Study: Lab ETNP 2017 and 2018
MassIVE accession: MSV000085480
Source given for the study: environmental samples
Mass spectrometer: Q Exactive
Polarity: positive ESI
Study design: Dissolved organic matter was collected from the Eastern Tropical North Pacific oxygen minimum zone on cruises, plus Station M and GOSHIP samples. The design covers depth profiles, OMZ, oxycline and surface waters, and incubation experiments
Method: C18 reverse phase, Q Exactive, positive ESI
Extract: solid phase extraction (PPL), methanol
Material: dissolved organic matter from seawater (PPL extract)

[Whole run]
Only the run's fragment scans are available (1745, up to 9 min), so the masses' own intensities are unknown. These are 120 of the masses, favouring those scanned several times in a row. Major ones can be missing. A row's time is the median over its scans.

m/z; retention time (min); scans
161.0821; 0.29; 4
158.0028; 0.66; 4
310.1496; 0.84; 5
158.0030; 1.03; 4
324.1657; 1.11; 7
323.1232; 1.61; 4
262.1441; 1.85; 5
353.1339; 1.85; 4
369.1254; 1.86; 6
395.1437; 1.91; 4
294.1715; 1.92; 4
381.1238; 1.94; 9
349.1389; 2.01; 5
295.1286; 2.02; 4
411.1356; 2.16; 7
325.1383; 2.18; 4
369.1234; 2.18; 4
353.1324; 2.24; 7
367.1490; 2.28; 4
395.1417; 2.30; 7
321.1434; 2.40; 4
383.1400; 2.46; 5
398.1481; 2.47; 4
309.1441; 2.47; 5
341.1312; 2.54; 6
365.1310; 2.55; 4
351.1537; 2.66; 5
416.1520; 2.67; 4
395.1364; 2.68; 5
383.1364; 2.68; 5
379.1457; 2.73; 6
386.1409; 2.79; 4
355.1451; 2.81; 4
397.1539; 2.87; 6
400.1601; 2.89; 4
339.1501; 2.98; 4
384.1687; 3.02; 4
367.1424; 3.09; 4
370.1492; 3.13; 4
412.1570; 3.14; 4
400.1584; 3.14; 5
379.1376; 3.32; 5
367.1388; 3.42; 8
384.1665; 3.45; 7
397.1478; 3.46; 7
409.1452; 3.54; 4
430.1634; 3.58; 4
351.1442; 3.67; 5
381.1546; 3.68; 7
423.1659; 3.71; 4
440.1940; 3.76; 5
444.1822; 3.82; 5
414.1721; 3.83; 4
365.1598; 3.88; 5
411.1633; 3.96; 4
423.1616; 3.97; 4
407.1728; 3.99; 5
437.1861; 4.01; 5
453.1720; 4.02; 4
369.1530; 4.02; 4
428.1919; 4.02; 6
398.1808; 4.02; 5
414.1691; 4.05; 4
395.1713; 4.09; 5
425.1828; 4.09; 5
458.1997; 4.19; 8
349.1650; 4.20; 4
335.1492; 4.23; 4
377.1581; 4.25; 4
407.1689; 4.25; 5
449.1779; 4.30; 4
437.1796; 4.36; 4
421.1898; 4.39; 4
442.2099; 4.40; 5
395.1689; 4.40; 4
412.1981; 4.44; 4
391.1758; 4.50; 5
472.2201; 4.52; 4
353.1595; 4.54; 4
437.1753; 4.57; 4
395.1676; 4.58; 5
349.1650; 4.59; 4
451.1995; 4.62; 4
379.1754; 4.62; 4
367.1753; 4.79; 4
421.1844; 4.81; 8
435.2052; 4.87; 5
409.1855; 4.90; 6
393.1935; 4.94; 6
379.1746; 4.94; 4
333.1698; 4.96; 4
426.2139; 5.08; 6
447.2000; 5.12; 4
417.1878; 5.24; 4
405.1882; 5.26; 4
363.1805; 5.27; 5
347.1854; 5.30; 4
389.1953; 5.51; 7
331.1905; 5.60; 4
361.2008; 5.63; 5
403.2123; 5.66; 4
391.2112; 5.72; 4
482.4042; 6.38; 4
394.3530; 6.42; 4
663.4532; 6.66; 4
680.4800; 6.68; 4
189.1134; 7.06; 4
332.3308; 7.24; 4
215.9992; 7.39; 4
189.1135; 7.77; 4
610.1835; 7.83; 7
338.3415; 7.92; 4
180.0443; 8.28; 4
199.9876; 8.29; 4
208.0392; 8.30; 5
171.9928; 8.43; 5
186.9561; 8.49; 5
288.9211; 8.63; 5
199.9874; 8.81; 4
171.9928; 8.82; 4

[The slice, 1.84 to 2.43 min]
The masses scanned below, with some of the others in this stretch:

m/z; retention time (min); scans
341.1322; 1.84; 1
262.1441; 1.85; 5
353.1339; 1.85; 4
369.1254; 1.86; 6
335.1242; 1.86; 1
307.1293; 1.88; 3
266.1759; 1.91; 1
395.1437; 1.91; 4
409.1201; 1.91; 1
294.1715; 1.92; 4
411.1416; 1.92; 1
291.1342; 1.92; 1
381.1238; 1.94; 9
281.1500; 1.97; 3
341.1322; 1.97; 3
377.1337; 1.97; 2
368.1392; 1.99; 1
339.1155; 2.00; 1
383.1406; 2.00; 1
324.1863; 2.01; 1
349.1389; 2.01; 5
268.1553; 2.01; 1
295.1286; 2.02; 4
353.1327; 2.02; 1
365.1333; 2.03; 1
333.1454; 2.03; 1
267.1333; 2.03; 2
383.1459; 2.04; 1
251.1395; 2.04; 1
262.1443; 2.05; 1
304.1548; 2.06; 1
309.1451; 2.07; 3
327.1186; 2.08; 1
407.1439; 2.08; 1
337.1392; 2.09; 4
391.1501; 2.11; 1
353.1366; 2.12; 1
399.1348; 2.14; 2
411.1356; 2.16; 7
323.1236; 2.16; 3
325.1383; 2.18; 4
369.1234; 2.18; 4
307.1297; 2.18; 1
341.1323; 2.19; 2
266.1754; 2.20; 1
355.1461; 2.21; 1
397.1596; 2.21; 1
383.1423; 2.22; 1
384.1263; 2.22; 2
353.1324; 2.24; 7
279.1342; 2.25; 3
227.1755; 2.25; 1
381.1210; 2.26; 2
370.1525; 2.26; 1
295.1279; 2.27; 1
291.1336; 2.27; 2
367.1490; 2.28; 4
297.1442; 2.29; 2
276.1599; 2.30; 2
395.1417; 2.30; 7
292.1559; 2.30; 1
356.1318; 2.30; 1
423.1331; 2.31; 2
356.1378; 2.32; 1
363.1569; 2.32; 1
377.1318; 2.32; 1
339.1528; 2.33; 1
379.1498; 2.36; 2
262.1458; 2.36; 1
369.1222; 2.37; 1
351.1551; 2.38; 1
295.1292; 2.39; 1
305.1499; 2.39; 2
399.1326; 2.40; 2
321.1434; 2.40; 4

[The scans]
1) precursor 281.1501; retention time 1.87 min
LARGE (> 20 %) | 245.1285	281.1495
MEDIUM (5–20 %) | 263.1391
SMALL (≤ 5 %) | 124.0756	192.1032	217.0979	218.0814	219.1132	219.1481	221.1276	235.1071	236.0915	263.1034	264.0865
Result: The ion is C14H21N2O4+. Confidence 0.99.
Peak assignments:
- 124.0756 = C7H10NO+
- 219.1132 = C12H15N2O2+ loss of C2H6O2
- 221.1276 = C12H17N2O2+ loss of C2H4O2
- 235.1071 = C12H15N2O3+ loss of C2H6O
- 236.0915 = C12H14NO4+ loss of C2H7N
- 245.1285 = C14H17N2O2+ loss of 2 H2O
- 263.1391 = C14H19N2O3+ loss of H2O
- 281.1495 = C14H21N2O4+ precursor
Ranked candidates for C14H20N2O4 [M+H]+:
- NCCCC(NC(Cc1ccccc1)C(=O)O)C(=O)O, p=0.16
- 2,5-bis(propylamino)terephthalic acid, CCCNc1cc(C(=O)O)c(NCCC)cc1C(=O)O, p=0.09
- not listed, p=0.75

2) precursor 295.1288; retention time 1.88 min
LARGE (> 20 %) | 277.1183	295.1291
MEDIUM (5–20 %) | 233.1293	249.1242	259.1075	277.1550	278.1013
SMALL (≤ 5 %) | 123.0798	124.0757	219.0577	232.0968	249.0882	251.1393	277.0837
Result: The ion is C14H19N2O5+. Confidence 1.00.
Peak assignments:
- 123.0798 = C8H11O+
- 124.0757 = C7H10NO+
- 232.0968 = C13H14NO3+ loss of CH5NO2
- 233.1293 = C13H17N2O2+ loss of CH2O3
- 249.1242 = C13H17N2O3+ loss of CH2O2
- 251.1393 = C13H19N2O3+ loss of CO2
- 259.1075 = C14H15N2O3+ loss of 2 H2O
- 277.1183 = C14H17N2O4+ loss of H2O
- 278.1013 = C14H16NO5+ loss of NH3
- 295.1291 = C14H19N2O5+ precursor

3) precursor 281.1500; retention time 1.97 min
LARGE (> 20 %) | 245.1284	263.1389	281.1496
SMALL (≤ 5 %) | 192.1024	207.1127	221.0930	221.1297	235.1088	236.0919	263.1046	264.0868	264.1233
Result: The ion is C14H21N2O4+. Confidence 0.99.
Peak assignments:
- 235.1088 = C12H15N2O3+ loss of C2H6O
- 245.1284 = C14H17N2O2+ loss of 2 H2O
- 263.1389 = C14H19N2O3+ loss of H2O
- 264.1233 = C14H18NO4+ loss of NH3
- 281.1496 = C14H21N2O4+ precursor
Ranked candidates for C14H20N2O4 [M+H]+:
- NCCCC(NC(Cc1ccccc1)C(=O)O)C(=O)O, p=0.16
- 2,5-bis(propylamino)terephthalic acid, CCCNc1cc(C(=O)O)c(NCCC)cc1C(=O)O, p=0.09
- not listed, p=0.75

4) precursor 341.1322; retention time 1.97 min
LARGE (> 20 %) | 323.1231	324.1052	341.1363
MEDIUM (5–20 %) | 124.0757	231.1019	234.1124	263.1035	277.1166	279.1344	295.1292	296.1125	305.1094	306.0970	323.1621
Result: The ion is C15H21N2O7+. Confidence 0.95.
Peak assignments:
- 124.0757 = C7H10NO+
- 231.1019 = C14H15O3+
- 234.1124 = C13H16NO3+
- 263.1035 = C13H15N2O4+ loss of C2H6O3
- 279.1344 = C14H19N2O4+ loss of CH2O3
- 295.1292 = C14H19N2O5+ loss of CH2O2
- 296.1125 = C14H18NO6+ loss of CH3NO
- 306.0970 = C15H16NO6+ loss of H2O + NH3
- 323.1231 = C15H19N2O6+ loss of H2O
- 341.1363 = C15H21N2O7+ precursor

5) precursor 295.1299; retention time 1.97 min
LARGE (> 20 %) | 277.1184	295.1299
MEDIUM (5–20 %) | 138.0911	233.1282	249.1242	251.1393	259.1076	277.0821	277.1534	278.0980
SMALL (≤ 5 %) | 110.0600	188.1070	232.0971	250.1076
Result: The ion is C14H19N2O5+. Confidence 1.00.
Peak assignments:
- 110.0600 = C6H8NO+
- 138.0911 = C8H12NO+
- 188.1070 = C12H14NO+
- 232.0971 = C13H14NO3+ loss of CH5NO2
- 233.1282 = C13H17N2O2+ loss of CH2O3
- 249.1242 = C13H17N2O3+ loss of CH2O2
- 250.1076 = C13H16NO4+ loss of CH3NO
- 251.1393 = C13H19N2O3+ loss of CO2
- 259.1076 = C14H15N2O3+ loss of 2 H2O
- 277.1184 = C14H17N2O4+ loss of H2O
- 295.1299 = C14H19N2O5+ precursor

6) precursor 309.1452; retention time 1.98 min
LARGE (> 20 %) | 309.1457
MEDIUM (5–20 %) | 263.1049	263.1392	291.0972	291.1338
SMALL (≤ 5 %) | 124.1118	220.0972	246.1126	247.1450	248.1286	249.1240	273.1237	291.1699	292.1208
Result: The ion is C15H21N2O5+. Confidence 0.99.
Peak assignments:
- 124.1118 = C8H14N+
- 220.0972 = C12H14NO3+ loss of C3H7NO2
- 246.1126 = C14H16NO3+ loss of CH5NO2
- 247.1450 = C14H19N2O2+ loss of CH2O3
- 248.1286 = C14H18NO3+ loss of CH3NO2
- 249.1240 = C13H17N2O3+ loss of C2H4O2
- 263.1392 = C14H19N2O3+ loss of CH2O2
- 273.1237 = C15H17N2O3+ loss of 2 H2O
- 291.1338 = C15H19N2O4+ loss of H2O
- 309.1457 = C15H21N2O5+ precursor

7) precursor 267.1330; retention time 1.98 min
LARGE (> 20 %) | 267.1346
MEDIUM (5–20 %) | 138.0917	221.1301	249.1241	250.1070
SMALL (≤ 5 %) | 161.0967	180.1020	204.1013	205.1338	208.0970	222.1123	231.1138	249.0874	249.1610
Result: The ion is C13H19N2O4+. Confidence 0.97.
Peak assignments:
- 138.0917 = C8H12NO+
- 161.0967 = C11H13O+
- 180.1020 = C10H14NO2+ loss of C3H5NO2
- 204.1013 = C12H14NO2+ loss of CH5NO2
- 205.1338 = C12H17N2O+ loss of CH2O3
- 208.0970 = C11H14NO3+ loss of C2H5NO
- 222.1123 = C12H16NO3+ loss of CH3NO
- 231.1138 = C13H15N2O2+ loss of 2 H2O
- 249.1241 = C13H17N2O3+ loss of H2O
- 250.1070 = C13H16NO4+ loss of NH3
- 267.1346 = C13H19N2O4+ precursor

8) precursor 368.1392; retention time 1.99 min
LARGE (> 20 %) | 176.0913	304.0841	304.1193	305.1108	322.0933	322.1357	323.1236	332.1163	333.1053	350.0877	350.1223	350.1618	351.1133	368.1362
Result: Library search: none. No formula scored well. Precursor loses NH3 to 351.1133.

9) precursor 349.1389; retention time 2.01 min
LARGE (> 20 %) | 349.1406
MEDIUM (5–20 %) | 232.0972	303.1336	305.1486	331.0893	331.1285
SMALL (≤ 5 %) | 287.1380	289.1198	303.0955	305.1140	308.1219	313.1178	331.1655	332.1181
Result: The ion is C17H21N2O6+. Confidence 0.98.
Peak assignments:
- 232.0972 = C13H14NO3+
- 287.1380 = C16H19N2O3+ loss of CH2O3
- 303.1336 = C16H19N2O4+ loss of CH2O2
- 305.1140 = C15H17N2O5+ loss of C2H4O
- 305.1486 = C16H21N2O4+ loss of CO2
- 313.1178 = C17H17N2O4+ loss of 2 H2O
- 331.1285 = C17H19N2O5+ loss of H2O
- 349.1406 = C17H21N2O6+ precursor

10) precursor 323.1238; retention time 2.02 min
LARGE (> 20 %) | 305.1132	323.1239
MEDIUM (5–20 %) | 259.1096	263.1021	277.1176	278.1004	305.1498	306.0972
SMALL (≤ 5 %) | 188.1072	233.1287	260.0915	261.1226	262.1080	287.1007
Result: The ion is C15H19N2O6+. Confidence 0.99.
Peak assignments:
- 188.1072 = C12H14NO+
- 233.1287 = C13H17N2O2+ loss of C2H2O4
- 260.0915 = C14H14NO4+ loss of CH5NO2
- 261.1226 = C14H17N2O3+ loss of CH2O3
- 262.1080 = C14H16NO4+ loss of CH3NO2
- 263.1021 = C13H15N2O4+ loss of C2H4O2
- 277.1176 = C14H17N2O4+ loss of CH2O2
- 305.1132 = C15H17N2O5+ loss of H2O
- 306.0972 = C15H16NO6+ loss of NH3
- 323.1239 = C15H19N2O6+ precursor

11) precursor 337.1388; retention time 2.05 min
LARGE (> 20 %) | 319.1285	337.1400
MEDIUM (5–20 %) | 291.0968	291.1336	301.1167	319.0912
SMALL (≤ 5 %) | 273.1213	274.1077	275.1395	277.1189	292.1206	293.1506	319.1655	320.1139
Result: The ion is C16H21N2O6+. Confidence 1.00.
Peak assignments:
- 273.1213 = C12H19NO6+•
- 274.1077 = C15H16NO4+ loss of CH5NO2
- 275.1395 = C15H19N2O3+ loss of CH2O3
- 277.1189 = C14H17N2O4+ loss of C2H4O2
- 291.0968 = C14H15N2O5+ loss of C2H6O
- 291.1336 = C15H19N2O4+ loss of CH2O2
- 293.1506 = C15H21N2O4+ loss of CO2
- 319.1285 = C16H19N2O5+ loss of H2O
- 320.1139 = C16H18NO6+ loss of NH3
- 337.1400 = C16H21N2O6+ precursor

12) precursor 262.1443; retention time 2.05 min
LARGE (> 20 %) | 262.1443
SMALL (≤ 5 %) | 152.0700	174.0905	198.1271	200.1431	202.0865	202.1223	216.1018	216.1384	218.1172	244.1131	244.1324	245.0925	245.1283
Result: C15H20NO3+; most likely C15H19NO3 as [M+H]+. No structure assigned. Confidence 0.81.
Peak assignments:
- 152.0700 = C8H10NO2+
- 174.0905 = C11H12NO+ loss of C4H8O2
- 198.1271 = C14H16N+ loss of CH2O2 + H2O
- 200.1431 = C14H18N+ loss of CH2O3
- 202.0865 = C12H12NO2+ loss of C3H8O
- 202.1223 = C13H16NO+ loss of C2H4O2
- 216.1018 = C13H14NO2+ loss of C2H6O
- 216.1384 = C14H18NO+ loss of CH2O2
- 218.1172 = C13H16NO2+ loss of C2H4O
- 244.1324 = C15H18NO2+ loss of H2O
- 262.1443 = C15H20NO3+ precursor

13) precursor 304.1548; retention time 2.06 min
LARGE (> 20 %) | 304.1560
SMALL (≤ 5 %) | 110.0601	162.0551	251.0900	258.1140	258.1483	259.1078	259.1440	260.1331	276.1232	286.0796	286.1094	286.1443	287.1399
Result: The ion is C17H22NO4+. Confidence 0.91.
Peak assignments:
- 110.0601 = C6H8NO+
- 162.0551 = C9H8NO2+
- 258.1483 = C16H20NO2+ loss of CH2O2
- 276.1232 = C15H18NO4+ loss of C2H4
- 286.1443 = C17H20NO3+ loss of H2O
- 304.1560 = C17H22NO4+ precursor
Ranked candidates for C17H21NO4 [M+H]+:
- Hydromorphinol, CN1CCC23c4c5ccc(O)c4OC2C(O)CCC3(O)C1C5, p=0.29
- not listed, p=0.71

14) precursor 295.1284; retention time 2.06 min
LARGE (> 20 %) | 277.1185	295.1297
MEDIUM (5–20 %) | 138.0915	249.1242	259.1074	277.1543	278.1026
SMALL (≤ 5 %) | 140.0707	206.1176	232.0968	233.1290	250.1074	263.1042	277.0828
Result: The ion is C14H19N2O5+. Confidence 1.00.
Peak assignments:
- 138.0915 = C8H12NO+
- 140.0707 = C7H10NO2+
- 206.1176 = C12H16NO2+ loss of C2H3NO3
- 232.0968 = C13H14NO3+ loss of CH5NO2
- 233.1290 = C13H17N2O2+ loss of CH2O3
- 249.1242 = C13H17N2O3+ loss of CH2O2
- 250.1074 = C13H16NO4+ loss of CH3NO
- 259.1074 = C14H15N2O3+ loss of 2 H2O
- 277.1185 = C14H17N2O4+ loss of H2O
- 278.1026 = C14H16NO5+ loss of NH3
- 295.1297 = C14H19N2O5+ precursor

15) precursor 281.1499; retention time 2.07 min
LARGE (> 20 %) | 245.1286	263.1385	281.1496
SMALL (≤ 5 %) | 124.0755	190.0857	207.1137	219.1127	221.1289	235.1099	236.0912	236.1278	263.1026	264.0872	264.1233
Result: The ion is C14H21N2O4+. Confidence 0.99.
Peak assignments:
- 124.0755 = C7H10NO+
- 207.1137 = C11H15N2O2+ loss of C3H6O2
- 221.1289 = C12H17N2O2+ loss of C2H4O2
- 236.1278 = C13H18NO3+ loss of CH3NO
- 245.1286 = C14H17N2O2+ loss of 2 H2O
- 263.1385 = C14H19N2O3+ loss of H2O
- 264.1233 = C14H18NO4+ loss of NH3
- 281.1496 = C14H21N2O4+ precursor

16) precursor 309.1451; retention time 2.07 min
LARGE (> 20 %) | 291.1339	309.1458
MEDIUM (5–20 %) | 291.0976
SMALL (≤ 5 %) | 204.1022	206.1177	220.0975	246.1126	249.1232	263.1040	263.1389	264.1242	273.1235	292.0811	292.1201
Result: The ion is C15H21N2O5+. Confidence 0.99.
Peak assignments:
- 204.1022 = C12H14NO2+
- 206.1177 = C12H16NO2+
- 220.0975 = C12H14NO3+ loss of C3H7NO2
- 246.1126 = C14H16NO3+ loss of CH5NO2
- 249.1232 = C13H17N2O3+ loss of C2H4O2
- 263.1389 = C14H19N2O3+ loss of CH2O2
- 264.1242 = C14H18NO4+ loss of CH3NO
- 273.1235 = C15H17N2O3+ loss of 2 H2O
- 291.1339 = C15H19N2O4+ loss of H2O
- 309.1458 = C15H21N2O5+ precursor

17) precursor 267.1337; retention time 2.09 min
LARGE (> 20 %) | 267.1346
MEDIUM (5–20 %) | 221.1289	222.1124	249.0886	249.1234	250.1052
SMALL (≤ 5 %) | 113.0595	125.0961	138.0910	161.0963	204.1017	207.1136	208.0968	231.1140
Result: The ion is C13H19N2O4+. Confidence 0.95.
Peak assignments:
- 113.0595 = C6H9O2+
- 125.0961 = C8H13O+
- 138.0910 = C8H12NO+
- 161.0963 = C11H13O+
- 204.1017 = C12H14NO2+ loss of CH5NO2
- 207.1136 = C11H15N2O2+ loss of C2H4O2
- 208.0968 = C11H14NO3+ loss of C2H5NO
- 221.1289 = C12H17N2O2+ loss of CH2O2
- 222.1124 = C12H16NO3+ loss of CH3NO
- 249.1234 = C13H17N2O3+ loss of H2O
- 267.1346 = C13H19N2O4+ precursor

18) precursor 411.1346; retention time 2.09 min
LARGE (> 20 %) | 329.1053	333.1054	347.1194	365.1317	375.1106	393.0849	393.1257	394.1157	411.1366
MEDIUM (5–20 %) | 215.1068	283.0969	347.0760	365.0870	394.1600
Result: Ion C19H21F2N2O6+; neutral C19H20F2N2O6, RDBE 10; structure open.
Peak assignments:
- 215.1068 = C14H15O2+
- 329.1053 = C18H16FNO4+•
- 333.1054 = C17H15F2N2O3+ loss of C2H6O3
- 347.1194 = C18H17F2N2O3+ loss of CH2O2 + H2O
- 365.1317 = C18H19F2N2O4+ loss of CH2O2
- 375.1106 = C19H18FNO6+•
- 393.1257 = C19H19F2N2O5+ loss of H2O
- 411.1366 = C19H21F2N2O6+ precursor

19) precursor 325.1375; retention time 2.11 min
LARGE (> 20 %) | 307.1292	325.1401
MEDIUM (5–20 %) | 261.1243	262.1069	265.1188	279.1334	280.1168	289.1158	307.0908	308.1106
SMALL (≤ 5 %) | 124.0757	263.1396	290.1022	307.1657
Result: The ion is C15H21N2O6+. Confidence 0.99.
Peak assignments:
- 124.0757 = C7H10NO+
- 261.1243 = C14H17N2O3+ loss of CH2O2 + H2O
- 262.1069 = C14H16NO4+ loss of CH5NO2
- 263.1396 = C14H19N2O3+ loss of CH2O3
- 265.1188 = C13H17N2O4+ loss of C2H4O2
- 279.1334 = C14H19N2O4+ loss of CH2O2
- 280.1168 = C14H18NO5+ loss of CH3NO
- 290.1022 = C15H16NO5+ loss of H2O + NH3
- 307.1292 = C15H19N2O5+ loss of H2O
- 325.1401 = C15H21N2O6+ precursor

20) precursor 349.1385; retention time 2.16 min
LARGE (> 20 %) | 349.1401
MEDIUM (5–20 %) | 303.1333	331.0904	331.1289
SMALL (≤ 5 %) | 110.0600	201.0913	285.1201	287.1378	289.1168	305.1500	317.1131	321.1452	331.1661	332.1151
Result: Ion formula probably C17H21N2O6+. Confidence 0.88.
Peak assignments:
- 110.0600 = C6H8NO+
- 201.0913 = C13H13O2+
- 285.1201 = C13H19NO6+•
- 287.1378 = C16H19N2O3+ loss of CH2O3
- 303.1333 = C16H19N2O4+ loss of CH2O2
- 305.1500 = C16H21N2O4+ loss of CO2
- 317.1131 = C16H17N2O5+ loss of CH4O
- 321.1452 = C16H21N2O5+ loss of CO
- 331.1289 = C17H19N2O5+ loss of H2O
- 349.1401 = C17H21N2O6+ precursor

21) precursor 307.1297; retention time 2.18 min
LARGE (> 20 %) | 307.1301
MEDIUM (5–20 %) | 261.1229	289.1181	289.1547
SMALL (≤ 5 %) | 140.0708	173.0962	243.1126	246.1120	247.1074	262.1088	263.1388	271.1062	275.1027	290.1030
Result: The ion is C15H19N2O5+. Confidence 1.00.
Peak assignments:
- 140.0708 = C7H10NO2+
- 173.0962 = C12H13O+
- 243.1126 = C14H15N2O2+ loss of CH2O2 + H2O
- 246.1120 = C14H16NO3+ loss of CH3NO2
- 247.1074 = C13H15N2O3+ loss of C2H4O2
- 261.1229 = C14H17N2O3+ loss of CH2O2
- 263.1388 = C14H19N2O3+ loss of CO2
- 275.1027 = C14H15N2O4+ loss of CH4O
- 289.1181 = C15H17N2O4+ loss of H2O
- 290.1030 = C15H16NO5+ loss of NH3
- 307.1301 = C15H19N2O5+ precursor

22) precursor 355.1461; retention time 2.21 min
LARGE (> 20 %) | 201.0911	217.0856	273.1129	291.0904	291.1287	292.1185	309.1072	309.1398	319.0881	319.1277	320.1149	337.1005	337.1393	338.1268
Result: Reads as calcium adduct ion (CaC13H31O6S+). Confidence 0.54.

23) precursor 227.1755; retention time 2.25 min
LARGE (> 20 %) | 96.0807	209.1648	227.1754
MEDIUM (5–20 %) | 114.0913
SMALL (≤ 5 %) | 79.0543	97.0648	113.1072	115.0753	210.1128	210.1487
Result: The ion is C12H23N2O2+. Confidence 0.99.
Peak assignments:
- 79.0543 = C6H7+
- 96.0807 = C6H10N+
- 97.0648 = C6H9O+
- 113.1072 = C6H13N2+
- 114.0913 = C6H12NO+
- 115.0753 = C6H11O2+
- 209.1648 = C12H21N2O+ loss of H2O
- 227.1754 = C12H23N2O2+ precursor

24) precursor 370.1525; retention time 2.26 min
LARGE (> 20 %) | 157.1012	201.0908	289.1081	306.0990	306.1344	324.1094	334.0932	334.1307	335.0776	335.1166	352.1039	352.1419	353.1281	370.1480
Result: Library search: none. No formula scored well. Precursor loses H2O to 352.1419, H2O + NH3 to 335.1166, 2 H2O to 334.1307. By mass alone: 157.1012 C12H13+.

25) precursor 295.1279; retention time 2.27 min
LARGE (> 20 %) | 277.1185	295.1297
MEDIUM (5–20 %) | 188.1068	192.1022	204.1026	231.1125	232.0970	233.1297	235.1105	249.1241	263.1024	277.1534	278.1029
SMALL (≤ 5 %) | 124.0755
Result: The ion is C14H19N2O5+. Confidence 1.00.
Peak assignments:
- 124.0755 = C7H10NO+
- 188.1068 = C12H14NO+
- 192.1022 = C11H14NO2+
- 204.1026 = C12H14NO2+ loss of C2H5NO3
- 231.1125 = C13H15N2O2+ loss of CH2O2 + H2O
- 232.0970 = C13H14NO3+ loss of CH5NO2
- 249.1241 = C13H17N2O3+ loss of CH2O2
- 263.1024 = C13H15N2O4+ loss of CH4O
- 277.1185 = C14H17N2O4+ loss of H2O
- 278.1029 = C14H16NO5+ loss of NH3
- 295.1297 = C14H19N2O5+ precursor

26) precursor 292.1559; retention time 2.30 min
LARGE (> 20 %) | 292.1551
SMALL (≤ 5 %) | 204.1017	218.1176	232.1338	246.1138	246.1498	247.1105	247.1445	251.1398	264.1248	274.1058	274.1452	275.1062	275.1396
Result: Reads as calcium adduct ion (CaC13H27NO2Na+). Confidence 0.55.

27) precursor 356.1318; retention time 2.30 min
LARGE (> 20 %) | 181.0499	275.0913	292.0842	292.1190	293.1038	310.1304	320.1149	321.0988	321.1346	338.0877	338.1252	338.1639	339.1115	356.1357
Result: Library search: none. No formula scored well.

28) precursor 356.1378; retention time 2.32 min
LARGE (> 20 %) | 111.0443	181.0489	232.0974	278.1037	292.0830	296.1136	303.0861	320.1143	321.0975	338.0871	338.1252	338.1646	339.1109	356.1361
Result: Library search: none. No formula scored well. Precursor loses NH3 to 339.1109. By mass alone: 111.0443 C6H7O2+.

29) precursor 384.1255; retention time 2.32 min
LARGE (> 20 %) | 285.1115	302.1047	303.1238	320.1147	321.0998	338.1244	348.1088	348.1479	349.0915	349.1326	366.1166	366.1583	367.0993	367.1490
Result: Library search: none. No formula scored well. Precursor loses NH3 to 367.0993, HCl to 348.1479.

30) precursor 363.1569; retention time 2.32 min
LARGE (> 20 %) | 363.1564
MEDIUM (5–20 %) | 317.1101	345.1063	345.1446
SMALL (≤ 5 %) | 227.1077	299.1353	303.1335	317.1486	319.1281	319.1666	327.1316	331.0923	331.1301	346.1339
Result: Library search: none. No formula scored well. Precursor loses CH4O to 331.1301, CO2 to 319.1666.

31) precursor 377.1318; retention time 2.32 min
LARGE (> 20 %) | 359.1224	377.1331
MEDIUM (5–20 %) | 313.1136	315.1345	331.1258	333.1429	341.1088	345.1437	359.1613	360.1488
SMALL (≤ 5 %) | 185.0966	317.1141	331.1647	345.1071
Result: The ion is C16H22N2NaO7+. This ion alone may not settle the call. Confidence 0.94.
Peak assignments:
- 185.0966 = C13H13O+
- 317.1141 = C16H17N2O5+
- 331.1258 = C15H20N2NaO5+ loss of CH2O2
- 333.1429 = C15H22N2NaO5+ loss of CO2
- 345.1071 = C15H18N2NaO6+ loss of CH4O
- 359.1224 = C16H20N2NaO6+ loss of H2O
- 377.1331 = C16H22N2NaO7+ precursor

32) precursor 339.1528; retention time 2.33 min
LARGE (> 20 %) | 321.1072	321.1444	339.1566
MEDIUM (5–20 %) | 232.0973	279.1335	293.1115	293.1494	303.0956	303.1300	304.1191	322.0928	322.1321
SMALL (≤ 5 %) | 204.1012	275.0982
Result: The ion is C16H23N2O6+. Confidence 0.94.
Peak assignments:
- 204.1012 = C12H14NO2+
- 232.0973 = C13H14NO3+
- 279.1335 = C14H19N2O4+ loss of C2H4O2
- 293.1494 = C15H21N2O4+ loss of CH2O2
- 304.1191 = C16H18NO5+ loss of H2O + NH3
- 321.1444 = C16H21N2O5+ loss of H2O
- 339.1566 = C16H23N2O6+ precursor
Ranked candidates for C16H22N2O6 [M+H]+:
- Pyriferine b, C=C1CCC(OC)C(=O)C1=C(O)C1(C)NC(=O)CCC(N)C(=O)O1, p=0.13
- not listed, p=0.87

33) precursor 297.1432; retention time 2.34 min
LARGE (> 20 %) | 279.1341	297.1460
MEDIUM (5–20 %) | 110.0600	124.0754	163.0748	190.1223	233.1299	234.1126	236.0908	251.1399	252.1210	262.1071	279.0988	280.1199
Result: The ion is C14H21N2O5+. Confidence 0.98.
Peak assignments:
- 110.0600 = C6H8NO+
- 124.0754 = C7H10NO+
- 163.0748 = C10H11O2+
- 190.1223 = C12H16NO+
- 234.1126 = C13H16NO3+ loss of CH5NO2
- 236.0908 = C12H14NO4+ loss of C2H7NO
- 251.1399 = C13H19N2O3+ loss of CH2O2
- 262.1071 = C14H16NO4+ loss of H2O + NH3
- 279.1341 = C14H19N2O4+ loss of H2O
- 297.1460 = C14H21N2O5+ precursor

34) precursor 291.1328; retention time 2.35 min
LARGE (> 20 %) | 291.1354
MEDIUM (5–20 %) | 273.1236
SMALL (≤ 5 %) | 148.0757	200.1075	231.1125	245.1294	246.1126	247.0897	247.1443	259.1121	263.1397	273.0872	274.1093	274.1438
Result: The ion is C15H19N2O4+. Confidence 0.99.
Peak assignments:
- 148.0757 = C9H10NO+
- 200.1075 = C13H14NO+ loss of C2H5NO3
- 231.1125 = C13H15N2O2+ loss of C2H4O2
- 245.1294 = C14H17N2O2+ loss of CH2O2
- 246.1126 = C14H16NO3+ loss of CH3NO
- 247.1443 = C14H19N2O2+ loss of CO2
- 263.1397 = C14H19N2O3+ loss of CO
- 273.1236 = C15H17N2O3+ loss of H2O
- 291.1354 = C15H19N2O4+ precursor

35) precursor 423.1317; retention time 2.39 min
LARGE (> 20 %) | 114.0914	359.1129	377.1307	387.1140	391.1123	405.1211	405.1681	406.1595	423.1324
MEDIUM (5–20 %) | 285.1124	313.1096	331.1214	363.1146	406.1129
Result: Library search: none. No formula scored well. Precursor loses H2O to 405.1211. By mass alone: 114.0914 C6H12NO+.

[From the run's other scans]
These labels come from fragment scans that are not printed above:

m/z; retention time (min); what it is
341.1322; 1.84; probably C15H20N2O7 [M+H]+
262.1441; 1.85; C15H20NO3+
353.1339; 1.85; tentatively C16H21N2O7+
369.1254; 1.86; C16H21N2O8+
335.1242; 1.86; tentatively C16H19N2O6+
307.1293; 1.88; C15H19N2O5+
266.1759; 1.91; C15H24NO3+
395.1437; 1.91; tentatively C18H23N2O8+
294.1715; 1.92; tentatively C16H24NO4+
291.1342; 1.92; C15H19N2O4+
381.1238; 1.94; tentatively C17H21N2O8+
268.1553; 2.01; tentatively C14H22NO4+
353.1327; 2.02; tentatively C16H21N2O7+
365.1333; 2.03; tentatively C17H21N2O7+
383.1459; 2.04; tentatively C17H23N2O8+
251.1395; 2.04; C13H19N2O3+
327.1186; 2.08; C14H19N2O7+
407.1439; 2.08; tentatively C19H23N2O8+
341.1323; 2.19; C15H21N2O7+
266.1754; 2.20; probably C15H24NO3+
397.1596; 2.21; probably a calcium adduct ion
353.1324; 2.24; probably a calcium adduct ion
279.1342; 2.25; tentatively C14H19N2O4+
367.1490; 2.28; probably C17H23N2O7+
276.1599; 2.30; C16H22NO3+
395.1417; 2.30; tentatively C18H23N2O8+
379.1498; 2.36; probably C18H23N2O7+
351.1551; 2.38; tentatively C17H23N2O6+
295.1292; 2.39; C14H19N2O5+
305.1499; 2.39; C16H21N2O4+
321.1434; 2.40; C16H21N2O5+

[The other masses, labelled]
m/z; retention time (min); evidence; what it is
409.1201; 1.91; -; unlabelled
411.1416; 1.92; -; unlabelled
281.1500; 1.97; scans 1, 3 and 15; C14H21N2O4+
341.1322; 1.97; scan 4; C15H21N2O7+
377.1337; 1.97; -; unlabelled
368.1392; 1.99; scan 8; unlabelled
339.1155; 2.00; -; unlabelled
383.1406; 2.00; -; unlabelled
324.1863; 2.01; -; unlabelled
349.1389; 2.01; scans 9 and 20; C17H21N2O6+
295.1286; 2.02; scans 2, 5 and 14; C14H19N2O5+
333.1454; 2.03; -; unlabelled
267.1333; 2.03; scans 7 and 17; C13H19N2O4+
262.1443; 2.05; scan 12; probably C15H19NO3 [M+H]+
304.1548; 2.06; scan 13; C17H22NO4+
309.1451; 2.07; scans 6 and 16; C15H21N2O5+
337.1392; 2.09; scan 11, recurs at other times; C16H21N2O6+ (perhaps background, or a peak's tail)
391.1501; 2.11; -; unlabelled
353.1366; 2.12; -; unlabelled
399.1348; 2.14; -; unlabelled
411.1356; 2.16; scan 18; C19H21F2N2O6+
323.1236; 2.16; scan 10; C15H19N2O6+
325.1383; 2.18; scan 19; C15H21N2O6+
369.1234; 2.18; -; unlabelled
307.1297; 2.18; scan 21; C15H19N2O5+
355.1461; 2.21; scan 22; probably a calcium adduct ion
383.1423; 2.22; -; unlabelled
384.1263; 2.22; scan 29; unlabelled
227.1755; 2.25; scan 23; C12H23N2O2+
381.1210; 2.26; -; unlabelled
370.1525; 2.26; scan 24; unlabelled
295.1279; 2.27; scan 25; C14H19N2O5+
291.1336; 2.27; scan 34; C15H19N2O4+
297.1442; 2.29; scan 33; C14H21N2O5+
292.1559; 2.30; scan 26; probably a calcium adduct ion
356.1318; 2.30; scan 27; unlabelled
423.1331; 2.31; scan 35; unlabelled
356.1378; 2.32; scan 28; unlabelled
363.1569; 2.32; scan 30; unlabelled
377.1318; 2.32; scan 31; probably C16H22N2NaO7+
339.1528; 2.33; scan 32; C16H23N2O6+
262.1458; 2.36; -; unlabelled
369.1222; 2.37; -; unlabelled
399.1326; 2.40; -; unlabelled